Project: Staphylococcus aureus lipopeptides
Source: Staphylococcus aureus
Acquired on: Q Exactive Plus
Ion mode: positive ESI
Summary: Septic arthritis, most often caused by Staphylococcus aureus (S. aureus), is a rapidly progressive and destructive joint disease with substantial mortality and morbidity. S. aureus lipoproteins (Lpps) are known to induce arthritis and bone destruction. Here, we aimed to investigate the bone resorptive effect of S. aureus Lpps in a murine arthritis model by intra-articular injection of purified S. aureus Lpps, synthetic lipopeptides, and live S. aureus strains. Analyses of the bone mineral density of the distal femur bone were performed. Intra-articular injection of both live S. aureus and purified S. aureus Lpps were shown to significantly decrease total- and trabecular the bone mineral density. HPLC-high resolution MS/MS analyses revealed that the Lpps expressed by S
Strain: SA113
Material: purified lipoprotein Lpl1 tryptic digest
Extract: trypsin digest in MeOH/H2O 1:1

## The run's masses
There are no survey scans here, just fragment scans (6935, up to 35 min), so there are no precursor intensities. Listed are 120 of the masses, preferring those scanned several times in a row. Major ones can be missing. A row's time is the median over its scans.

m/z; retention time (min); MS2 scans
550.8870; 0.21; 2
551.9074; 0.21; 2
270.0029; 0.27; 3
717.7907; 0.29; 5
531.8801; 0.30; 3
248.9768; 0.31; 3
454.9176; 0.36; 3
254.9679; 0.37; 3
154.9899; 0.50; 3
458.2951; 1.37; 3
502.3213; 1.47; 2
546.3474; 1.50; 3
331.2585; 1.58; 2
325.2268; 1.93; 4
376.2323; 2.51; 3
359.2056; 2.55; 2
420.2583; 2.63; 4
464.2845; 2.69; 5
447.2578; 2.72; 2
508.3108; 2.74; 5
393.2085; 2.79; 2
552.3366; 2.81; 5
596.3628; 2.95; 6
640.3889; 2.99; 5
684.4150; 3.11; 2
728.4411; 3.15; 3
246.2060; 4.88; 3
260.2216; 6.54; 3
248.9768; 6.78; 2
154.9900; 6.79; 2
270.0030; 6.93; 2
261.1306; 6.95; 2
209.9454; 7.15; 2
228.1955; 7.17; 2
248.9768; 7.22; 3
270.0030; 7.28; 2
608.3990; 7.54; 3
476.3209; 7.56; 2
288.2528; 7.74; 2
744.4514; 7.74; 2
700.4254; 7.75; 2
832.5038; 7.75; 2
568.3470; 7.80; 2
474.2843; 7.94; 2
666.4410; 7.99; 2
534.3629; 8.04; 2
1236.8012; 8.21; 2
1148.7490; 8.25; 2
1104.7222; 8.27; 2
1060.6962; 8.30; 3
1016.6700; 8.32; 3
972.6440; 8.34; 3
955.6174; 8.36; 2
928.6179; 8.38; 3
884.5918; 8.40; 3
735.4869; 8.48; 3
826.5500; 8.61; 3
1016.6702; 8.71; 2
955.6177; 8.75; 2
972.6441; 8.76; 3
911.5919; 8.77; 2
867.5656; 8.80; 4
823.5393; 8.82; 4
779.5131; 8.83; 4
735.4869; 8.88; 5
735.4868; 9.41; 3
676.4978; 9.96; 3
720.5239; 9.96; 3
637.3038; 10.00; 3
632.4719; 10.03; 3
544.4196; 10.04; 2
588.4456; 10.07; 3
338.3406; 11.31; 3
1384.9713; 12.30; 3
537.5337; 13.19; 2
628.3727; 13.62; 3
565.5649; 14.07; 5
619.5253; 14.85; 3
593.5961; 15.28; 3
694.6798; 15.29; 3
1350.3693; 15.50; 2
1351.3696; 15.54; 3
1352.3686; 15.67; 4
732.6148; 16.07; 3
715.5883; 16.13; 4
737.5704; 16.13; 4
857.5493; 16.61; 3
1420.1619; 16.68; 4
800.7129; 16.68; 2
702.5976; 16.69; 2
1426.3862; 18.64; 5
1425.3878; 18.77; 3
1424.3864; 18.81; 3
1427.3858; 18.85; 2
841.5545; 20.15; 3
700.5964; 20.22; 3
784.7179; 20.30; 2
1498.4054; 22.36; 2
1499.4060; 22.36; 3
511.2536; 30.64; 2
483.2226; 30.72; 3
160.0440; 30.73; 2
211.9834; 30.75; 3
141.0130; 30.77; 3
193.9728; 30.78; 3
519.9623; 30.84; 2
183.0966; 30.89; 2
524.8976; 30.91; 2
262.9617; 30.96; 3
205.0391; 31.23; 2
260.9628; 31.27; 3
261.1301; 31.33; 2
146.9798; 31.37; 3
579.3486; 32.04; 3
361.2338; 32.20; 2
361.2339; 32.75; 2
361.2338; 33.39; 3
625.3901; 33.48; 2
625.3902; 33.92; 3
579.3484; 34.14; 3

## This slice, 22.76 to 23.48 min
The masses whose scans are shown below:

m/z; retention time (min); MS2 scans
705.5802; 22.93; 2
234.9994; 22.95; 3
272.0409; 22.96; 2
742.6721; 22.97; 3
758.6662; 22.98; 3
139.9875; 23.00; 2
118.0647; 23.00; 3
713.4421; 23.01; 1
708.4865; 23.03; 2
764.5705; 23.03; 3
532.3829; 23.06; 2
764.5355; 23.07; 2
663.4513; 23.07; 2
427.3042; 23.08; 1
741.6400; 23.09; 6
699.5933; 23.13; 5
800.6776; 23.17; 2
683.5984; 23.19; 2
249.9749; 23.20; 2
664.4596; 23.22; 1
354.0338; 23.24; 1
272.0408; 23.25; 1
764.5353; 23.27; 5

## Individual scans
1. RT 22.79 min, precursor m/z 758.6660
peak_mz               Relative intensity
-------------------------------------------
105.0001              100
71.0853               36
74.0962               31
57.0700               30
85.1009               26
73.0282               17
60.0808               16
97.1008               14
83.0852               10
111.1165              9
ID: Low-mass fragments fit 111.1165 C8H15+, 97.1008 C7H13+, 85.1009 C6H13+, 83.0852 C6H11+, 74.0962 C4H12N+, 73.0282 C3H5O2+, 71.0853 C5H11+, 60.0808 C3H10N+, 57.0700 C4H9+. Formula candidates: C45H92NO5S+, score 0.34. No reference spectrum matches.

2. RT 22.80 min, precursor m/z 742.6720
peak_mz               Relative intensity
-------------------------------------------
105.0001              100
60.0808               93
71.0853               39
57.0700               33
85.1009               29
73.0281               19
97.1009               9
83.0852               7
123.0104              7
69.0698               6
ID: Low-mass fragments fit 97.1009 C7H13+, 85.1009 C6H13+, 83.0852 C6H11+, 73.0281 C3H5O2+, 71.0853 C5H11+, 69.0698 C5H9+, 60.0808 C3H10N+, 57.0700 C4H9+. Formula candidates: C45H92NO4S+, score 0.24. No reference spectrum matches.

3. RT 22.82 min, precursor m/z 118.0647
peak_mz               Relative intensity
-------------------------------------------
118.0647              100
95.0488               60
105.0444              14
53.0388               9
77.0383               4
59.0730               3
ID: Best ion formula, uncertain: C8H8N+.

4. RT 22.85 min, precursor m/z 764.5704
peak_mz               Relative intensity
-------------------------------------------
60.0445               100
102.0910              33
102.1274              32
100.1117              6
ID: Low-mass fragments fit 102.1274 C6H16N+, 102.0910 C5H12NO+, 100.1117 C6H14N+, 60.0445 C2H6NO+. No formula scored well. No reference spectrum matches.

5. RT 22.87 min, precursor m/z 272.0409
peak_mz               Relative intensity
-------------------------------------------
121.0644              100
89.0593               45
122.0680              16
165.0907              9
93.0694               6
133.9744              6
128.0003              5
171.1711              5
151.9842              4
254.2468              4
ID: Low-mass fragments fit 121.0644 C8H9O+, 93.0694 C7H9+, 89.0593 C4H9O2+. No formula scored well. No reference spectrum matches.

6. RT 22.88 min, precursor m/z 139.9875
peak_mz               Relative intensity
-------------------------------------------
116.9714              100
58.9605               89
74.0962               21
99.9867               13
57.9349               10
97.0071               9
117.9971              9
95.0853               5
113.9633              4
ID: Likely inorganic or metal-containing ion.

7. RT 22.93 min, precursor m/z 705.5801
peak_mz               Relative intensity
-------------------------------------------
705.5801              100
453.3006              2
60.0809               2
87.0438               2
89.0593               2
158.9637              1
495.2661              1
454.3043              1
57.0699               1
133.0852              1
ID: Low-mass fragments fit 133.0852 C6H13O3+, 89.0593 C4H9O2+, 87.0438 C4H7O2+, 60.0809 C3H10N+, 57.0699 C4H9+. No formula scored well. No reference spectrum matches.

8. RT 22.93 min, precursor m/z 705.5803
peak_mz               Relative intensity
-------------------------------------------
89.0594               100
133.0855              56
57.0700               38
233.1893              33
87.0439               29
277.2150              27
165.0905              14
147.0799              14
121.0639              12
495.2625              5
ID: Low-mass fragments fit 165.0905 C10H13O2+, 133.0855 C6H13O3+, 121.0639 C8H9O+, 89.0594 C4H9O2+, 87.0439 C4H7O2+, 57.0700 C4H9+. No formula scored well. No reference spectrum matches.

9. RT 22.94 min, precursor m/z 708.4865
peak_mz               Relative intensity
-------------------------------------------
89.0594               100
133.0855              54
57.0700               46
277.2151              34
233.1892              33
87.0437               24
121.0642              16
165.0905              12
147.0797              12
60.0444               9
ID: Likely Octoxynol-11, CC(C)(C)CC(C)(C)c1ccc(OCCOCCOCCOCCOCCOCCOCCOCCOCCOCCOCCO)cc1 (C36H66O12, [M+NH4]+).
Chance of each structure for C36H66O12 [M+NH4]+: 0.76 Octoxynol-11, CC(C)(C)CC(C)(C)c1ccc(OCCOCCOCCOCCOCCOCCOCCOCCOCCOCCOCCO)cc1 | 0.03 CCCCCCCCc1ccc(OCCOCCOCCOCCOCCOCCOCCOCCOCCOCCOCCO)cc1 | 0.21 none of these
Peak assignments: 57.0700: C4H9+ | 87.0437: C4H7O2+ | 89.0594: C4H9O2+ | 121.0642: C8H9O+ | 133.0855: C6H13O3+ | 147.0797: C10H11O+ | 165.0905: C10H13O2+ | 233.1892: C16H25O+ | 277.2151: C18H29O2+

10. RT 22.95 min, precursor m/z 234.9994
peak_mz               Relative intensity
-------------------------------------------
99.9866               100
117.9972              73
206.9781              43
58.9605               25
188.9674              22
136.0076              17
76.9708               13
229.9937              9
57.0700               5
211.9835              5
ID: Likely inorganic or metal-containing ion.

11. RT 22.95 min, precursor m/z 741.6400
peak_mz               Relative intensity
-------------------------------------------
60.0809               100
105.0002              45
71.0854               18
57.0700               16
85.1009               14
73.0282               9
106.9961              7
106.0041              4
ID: Low-mass fragments fit 85.1009 C6H13+, 73.0282 C3H5O2+, 71.0854 C5H11+, 60.0809 C3H10N+, 57.0700 C4H9+. No formula scored well. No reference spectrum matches.

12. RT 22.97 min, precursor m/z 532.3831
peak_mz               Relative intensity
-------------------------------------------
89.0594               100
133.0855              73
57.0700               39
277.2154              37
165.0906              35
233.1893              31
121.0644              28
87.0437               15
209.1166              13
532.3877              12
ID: Likely CC(C)(C)CC(C)(C)c1ccc(OCCOCCOCCOCCOCCOCCOCCO)cc1 (C28H50O8, [M+NH4]+). Class: Benzene and substituted derivatives.
Chance of each structure for C28H50O8 [M+NH4]+: 0.78 CC(C)(C)CC(C)(C)c1ccc(OCCOCCOCCOCCOCCOCCOCCO)cc1 | 0.22 none of these
Peak assignments: 57.0700: C4H9+ | 87.0437: C4H7O2+ | 121.0644: C8H9O+ | 165.0906: C10H13O2+ | 209.1166: C12H17O3+ | 233.1893: C16H25O+ | 277.2154: C18H29O2+ | 532.3877: C28H54NO8+ precursor

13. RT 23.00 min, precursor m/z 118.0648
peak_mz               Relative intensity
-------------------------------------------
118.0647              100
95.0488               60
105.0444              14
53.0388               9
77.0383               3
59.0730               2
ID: Best ion formula, uncertain: C8H8N+.

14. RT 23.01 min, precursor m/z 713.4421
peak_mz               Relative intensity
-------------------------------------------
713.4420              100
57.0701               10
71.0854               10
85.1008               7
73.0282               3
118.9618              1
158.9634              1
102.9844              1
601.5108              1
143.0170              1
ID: Likely Octoxynol-11, CC(C)(C)CC(C)(C)c1ccc(OCCOCCOCCOCCOCCOCCOCCOCCOCCOCCOCCO)cc1 (C36H66O12, [M+Na]+). This ion alone may not settle the call.
Peak assignments: 57.0701: C4H9+ | 71.0854: C5H11+ | 73.0282: C3H5O2+ | 85.1008: C6H13+ | 713.4420: C36H66NaO12+ precursor

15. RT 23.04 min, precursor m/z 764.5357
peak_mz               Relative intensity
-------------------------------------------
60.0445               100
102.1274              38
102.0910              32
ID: Low-mass fragments fit 102.1274 C6H16N+, 102.0910 C5H12NO+, 60.0445 C2H6NO+. No formula scored well. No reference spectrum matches.

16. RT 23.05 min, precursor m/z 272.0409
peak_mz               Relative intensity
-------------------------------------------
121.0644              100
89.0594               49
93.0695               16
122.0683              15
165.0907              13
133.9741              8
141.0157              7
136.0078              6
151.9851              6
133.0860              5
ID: Low-mass fragments fit 121.0644 C8H9O+, 93.0695 C7H9+, 89.0594 C4H9O2+. No formula scored well. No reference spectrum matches.

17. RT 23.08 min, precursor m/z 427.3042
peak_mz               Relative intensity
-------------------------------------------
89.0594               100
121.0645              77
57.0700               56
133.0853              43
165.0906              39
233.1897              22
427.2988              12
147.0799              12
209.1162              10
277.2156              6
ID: [M+H]+ of C24H42O6; a weak lead is CC(C)(C)CC(C)(C)c1ccc(OCCOCCOCCOCCOCCO)cc1 or something close to it.
Chance of each structure for C24H42O6 [M+H]+: 0.39 CC(C)(C)CC(C)(C)c1ccc(OCCOCCOCCOCCOCCO)cc1 | 0.61 none of these
Peak assignments: 57.0700: C4H9+ | 121.0645: C8H9O+ | 147.0799: C10H11O+ | 165.0906: C10H13O2+ | 209.1162: C12H17O3+ | 233.1897: C16H25O+ | 277.2156: C18H29O2+

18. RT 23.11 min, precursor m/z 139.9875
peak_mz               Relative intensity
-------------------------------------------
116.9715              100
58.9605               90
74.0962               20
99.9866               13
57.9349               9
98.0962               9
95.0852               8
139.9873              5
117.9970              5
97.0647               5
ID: No formula scored well. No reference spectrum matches.

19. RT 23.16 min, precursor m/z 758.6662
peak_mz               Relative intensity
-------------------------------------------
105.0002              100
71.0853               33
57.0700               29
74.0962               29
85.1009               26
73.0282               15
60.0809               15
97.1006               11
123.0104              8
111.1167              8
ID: Low-mass fragments fit 111.1167 C8H15+, 97.1006 C7H13+, 85.1009 C6H13+, 74.0962 C4H12N+, 73.0282 C3H5O2+, 71.0853 C5H11+, 60.0809 C3H10N+, 57.0700 C4H9+. Formula candidates: C45H92NO5S+, score 0.21. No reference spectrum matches.

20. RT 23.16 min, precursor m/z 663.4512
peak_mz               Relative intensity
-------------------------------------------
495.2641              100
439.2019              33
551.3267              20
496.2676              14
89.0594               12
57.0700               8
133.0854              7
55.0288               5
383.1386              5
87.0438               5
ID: Likely Tris(2,4-di-tert-butylphenyl)phosphate, CC(C)(C)c1ccc(OP(=O)(Oc2ccc(C(C)(C)C)cc2C(C)(C)C)Oc2ccc(C(C)(C)C)cc2C(C)(C)C)c(C(C)(C)C)c1 (C42H63O4P, [M+H]+).
Chance of each structure for C42H63O4P [M+H]+: 0.80 Tris(2,4-di-tert-butylphenyl)phosphate, CC(C)(C)c1ccc(OP(=O)(Oc2ccc(C(C)(C)C)cc2C(C)(C)C)Oc2ccc(C(C)(C)C)cc2C(C)(C)C)c(C(C)(C)C)c1 | 0.20 none of these
Peak assignments: 57.0700: C4H9+ | 383.1386: C22H24O4P+ | 439.2019: C26H32O4P+ | 495.2641: C30H40O4P+ | 551.3267: C34H48O4P+

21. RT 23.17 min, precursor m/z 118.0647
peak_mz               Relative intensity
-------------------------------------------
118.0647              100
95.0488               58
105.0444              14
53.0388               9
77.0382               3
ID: Best ion formula, uncertain: C8H8N+.

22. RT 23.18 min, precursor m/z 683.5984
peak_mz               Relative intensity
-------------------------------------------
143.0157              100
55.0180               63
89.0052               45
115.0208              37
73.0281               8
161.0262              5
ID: Low-mass fragments fit 73.0281 C3H5O2+, 55.0180 C3H3O+. Formula candidates: C42H83O4S+, score 0.11. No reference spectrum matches.

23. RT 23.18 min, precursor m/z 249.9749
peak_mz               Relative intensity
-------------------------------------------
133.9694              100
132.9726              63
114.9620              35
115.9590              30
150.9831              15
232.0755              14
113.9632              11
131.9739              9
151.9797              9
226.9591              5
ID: Likely inorganic or metal-containing ion.

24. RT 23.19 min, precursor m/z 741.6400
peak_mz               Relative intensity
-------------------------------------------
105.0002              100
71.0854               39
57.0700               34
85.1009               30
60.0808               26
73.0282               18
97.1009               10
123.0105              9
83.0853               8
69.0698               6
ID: Low-mass fragments fit 97.1009 C7H13+, 85.1009 C6H13+, 83.0853 C6H11+, 73.0282 C3H5O2+, 71.0854 C5H11+, 69.0698 C5H9+, 60.0808 C3H10N+, 57.0700 C4H9+. No formula scored well. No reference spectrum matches.

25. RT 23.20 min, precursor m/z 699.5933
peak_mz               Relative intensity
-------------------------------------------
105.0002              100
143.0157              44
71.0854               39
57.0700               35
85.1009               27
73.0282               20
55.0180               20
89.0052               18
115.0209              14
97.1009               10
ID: Best ion formula, uncertain: C42H83O5S+. A better scan would help confirm this.
Chance of each structure for C42H82O5S [M+H]+: 0.17 octadecyl 3-(3-octadecoxy-3-oxopropyl)sulfinylpropanoate, CCCCCCCCCCCCCCCCCCOC(=O)CCS(=O)CCC(=O)OCCCCCCCCCCCCCCCCCC | 0.83 none of these
Peak assignments: 55.0180: C3H3O+ | 57.0700: C4H9+ | 71.0854: C5H11+ | 73.0282: C3H5O2+ | 85.1009: C6H13+ | 89.0052: C3H5OS+ | 97.1009: C7H13+ | 105.0002: C3H5O2S+ | 115.0209: C5H7OS+ | 143.0157: C6H7O2S+

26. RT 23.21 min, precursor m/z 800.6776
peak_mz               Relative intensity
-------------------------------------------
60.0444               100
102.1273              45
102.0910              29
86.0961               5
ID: Low-mass fragments fit 102.1273 C6H16N+, 102.0910 C5H12NO+, 86.0961 C5H12N+, 60.0444 C2H6NO+. No formula scored well. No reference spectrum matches.

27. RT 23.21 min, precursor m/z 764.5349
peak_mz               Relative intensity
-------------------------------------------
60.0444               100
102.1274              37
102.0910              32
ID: Low-mass fragments fit 102.1274 C6H16N+, 102.0910 C5H12NO+, 60.0444 C2H6NO+. No formula scored well. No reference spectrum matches.

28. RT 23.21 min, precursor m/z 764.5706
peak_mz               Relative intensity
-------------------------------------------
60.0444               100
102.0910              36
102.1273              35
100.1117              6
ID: Low-mass fragments fit 102.1273 C6H16N+, 102.0910 C5H12NO+, 100.1117 C6H14N+, 60.0444 C2H6NO+. No formula scored well. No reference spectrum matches.

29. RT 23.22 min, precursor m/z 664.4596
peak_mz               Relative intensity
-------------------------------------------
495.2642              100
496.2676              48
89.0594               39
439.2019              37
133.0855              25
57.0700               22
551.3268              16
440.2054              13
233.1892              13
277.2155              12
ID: Best ion formula, uncertain: C34H66NO11+.
Peak assignments: 57.0700: C4H9+ | 89.0594: C4H9O2+ | 133.0855: C6H13O3+ | 233.1892: C16H25O+ | 277.2155: C18H29O2+

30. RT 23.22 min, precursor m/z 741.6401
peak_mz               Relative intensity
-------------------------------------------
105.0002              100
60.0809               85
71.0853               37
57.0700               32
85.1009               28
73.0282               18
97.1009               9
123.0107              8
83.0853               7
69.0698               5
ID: Low-mass fragments fit 97.1009 C7H13+, 85.1009 C6H13+, 83.0853 C6H11+, 73.0282 C3H5O2+, 71.0853 C5H11+, 69.0698 C5H9+, 60.0809 C3H10N+, 57.0700 C4H9+. No formula scored well. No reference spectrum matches.

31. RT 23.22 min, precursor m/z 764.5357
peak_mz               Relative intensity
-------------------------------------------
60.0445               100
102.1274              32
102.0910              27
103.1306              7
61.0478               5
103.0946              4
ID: Low-mass fragments fit 102.1274 C6H16N+, 102.0910 C5H12NO+, 60.0445 C2H6NO+. No formula scored well. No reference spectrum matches.

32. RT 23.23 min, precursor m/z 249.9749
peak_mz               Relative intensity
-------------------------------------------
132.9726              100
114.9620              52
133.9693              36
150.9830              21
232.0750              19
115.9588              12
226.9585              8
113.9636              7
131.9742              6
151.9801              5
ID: Likely inorganic or metal-containing ion.

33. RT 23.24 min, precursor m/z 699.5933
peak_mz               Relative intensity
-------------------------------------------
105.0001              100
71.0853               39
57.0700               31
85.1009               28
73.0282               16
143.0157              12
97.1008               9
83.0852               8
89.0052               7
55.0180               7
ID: Best ion formula, uncertain: C42H83O5S+. A better scan would help confirm this.
Chance of each structure for C42H82O5S [M+H]+: 0.17 octadecyl 3-(3-octadecoxy-3-oxopropyl)sulfinylpropanoate, CCCCCCCCCCCCCCCCCCOC(=O)CCS(=O)CCC(=O)OCCCCCCCCCCCCCCCCCC | 0.83 none of these
Peak assignments: 55.0180: C3H3O+ | 57.0700: C4H9+ | 71.0853: C5H11+ | 73.0282: C3H5O2+ | 83.0852: C6H11+ | 85.1009: C6H13+ | 89.0052: C3H5OS+ | 97.1008: C7H13+ | 105.0001: C3H5O2S+ | 143.0157: C6H7O2S+

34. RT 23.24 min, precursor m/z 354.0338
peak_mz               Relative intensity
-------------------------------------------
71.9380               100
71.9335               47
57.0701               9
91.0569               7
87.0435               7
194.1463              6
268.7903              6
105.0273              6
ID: Low-mass fragments fit 87.0435 C4H7O2+, 57.0701 C4H9+. No formula scored well. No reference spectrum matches.

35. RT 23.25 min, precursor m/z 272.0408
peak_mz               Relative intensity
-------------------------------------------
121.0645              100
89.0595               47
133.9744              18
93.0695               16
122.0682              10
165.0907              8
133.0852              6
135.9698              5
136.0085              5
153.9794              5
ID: Low-mass fragments fit 133.0852 C6H13O3+, 121.0645 C8H9O+, 93.0695 C7H9+. No formula scored well. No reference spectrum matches.

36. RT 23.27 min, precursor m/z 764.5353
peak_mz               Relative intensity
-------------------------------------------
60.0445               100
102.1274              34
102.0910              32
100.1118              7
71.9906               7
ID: Low-mass fragments fit 102.1274 C6H16N+, 102.0910 C5H12NO+, 100.1118 C6H14N+, 60.0445 C2H6NO+. No formula scored well. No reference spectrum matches.

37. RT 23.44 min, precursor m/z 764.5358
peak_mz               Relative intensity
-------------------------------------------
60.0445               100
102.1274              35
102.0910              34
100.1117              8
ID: Low-mass fragments fit 102.1274 C6H16N+, 102.0910 C5H12NO+, 100.1117 C6H14N+, 60.0445 C2H6NO+. No formula scored well. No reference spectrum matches.

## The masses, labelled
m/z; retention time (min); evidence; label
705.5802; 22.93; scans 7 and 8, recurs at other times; not assigned (perhaps background, or a peak's tail)
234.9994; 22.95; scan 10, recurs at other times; probably an inorganic or metal-containing ion (perhaps background, or a peak's tail)
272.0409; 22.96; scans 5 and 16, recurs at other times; not assigned (perhaps background, or a peak's tail)
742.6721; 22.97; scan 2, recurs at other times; not assigned (perhaps background, or a peak's tail)
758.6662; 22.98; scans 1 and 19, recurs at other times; not assigned (perhaps background, or a peak's tail)
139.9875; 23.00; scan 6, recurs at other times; probably an inorganic or metal-containing ion (perhaps background, or a peak's tail)
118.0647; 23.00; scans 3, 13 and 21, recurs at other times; tentatively C8H8N+ (perhaps background, or a peak's tail)
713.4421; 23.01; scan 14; likely Octoxynol-11, C36H66O12 [M+Na]+, usually a lab contaminant
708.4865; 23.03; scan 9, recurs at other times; likely Octoxynol-11, C36H66O12 [M+NH4]+, usually a lab contaminant (perhaps background, or a peak's tail)
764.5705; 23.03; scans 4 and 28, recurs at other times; not assigned (perhaps background, or a peak's tail)
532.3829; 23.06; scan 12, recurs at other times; likely CC(C)(C)CC(C)(C)c1ccc(OCCOCCOCCOCCOCCOCCOCCO)cc1, C28H50O8 [M+NH4]+, usually a lab contaminant (perhaps background, or a peak's tail)
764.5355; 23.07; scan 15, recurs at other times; not assigned (perhaps background, or a peak's tail)
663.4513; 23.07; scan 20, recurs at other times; likely Tris(2,4-di-tert-butylphenyl)phosphate, C42H63O4P [M+H]+, usually a lab contaminant (perhaps background, or a peak's tail)
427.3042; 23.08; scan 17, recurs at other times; tentatively CC(C)(C)CC(C)(C)c1ccc(OCCOCCOCCOCCOCCO)cc1 or an isomer, C24H42O6 [M+H]+, usually a lab contaminant (perhaps background, or a peak's tail)
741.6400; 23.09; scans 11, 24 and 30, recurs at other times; not assigned (perhaps background, or a peak's tail)
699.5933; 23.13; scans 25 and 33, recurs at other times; tentatively C42H83O5S+ (perhaps background, or a peak's tail)
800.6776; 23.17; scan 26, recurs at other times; not assigned (perhaps background, or a peak's tail)
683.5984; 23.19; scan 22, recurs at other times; not assigned (perhaps background, or a peak's tail)
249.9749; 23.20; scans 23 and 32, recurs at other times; probably an inorganic or metal-containing ion (perhaps background, or a peak's tail)
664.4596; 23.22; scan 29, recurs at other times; tentatively C34H66NO11+ (perhaps background, or a peak's tail)
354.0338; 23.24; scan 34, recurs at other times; not assigned (perhaps background, or a peak's tail)
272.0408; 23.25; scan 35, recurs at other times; not assigned (perhaps background, or a peak's tail)
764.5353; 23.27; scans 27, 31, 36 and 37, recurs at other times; not assigned (perhaps background, or a peak's tail)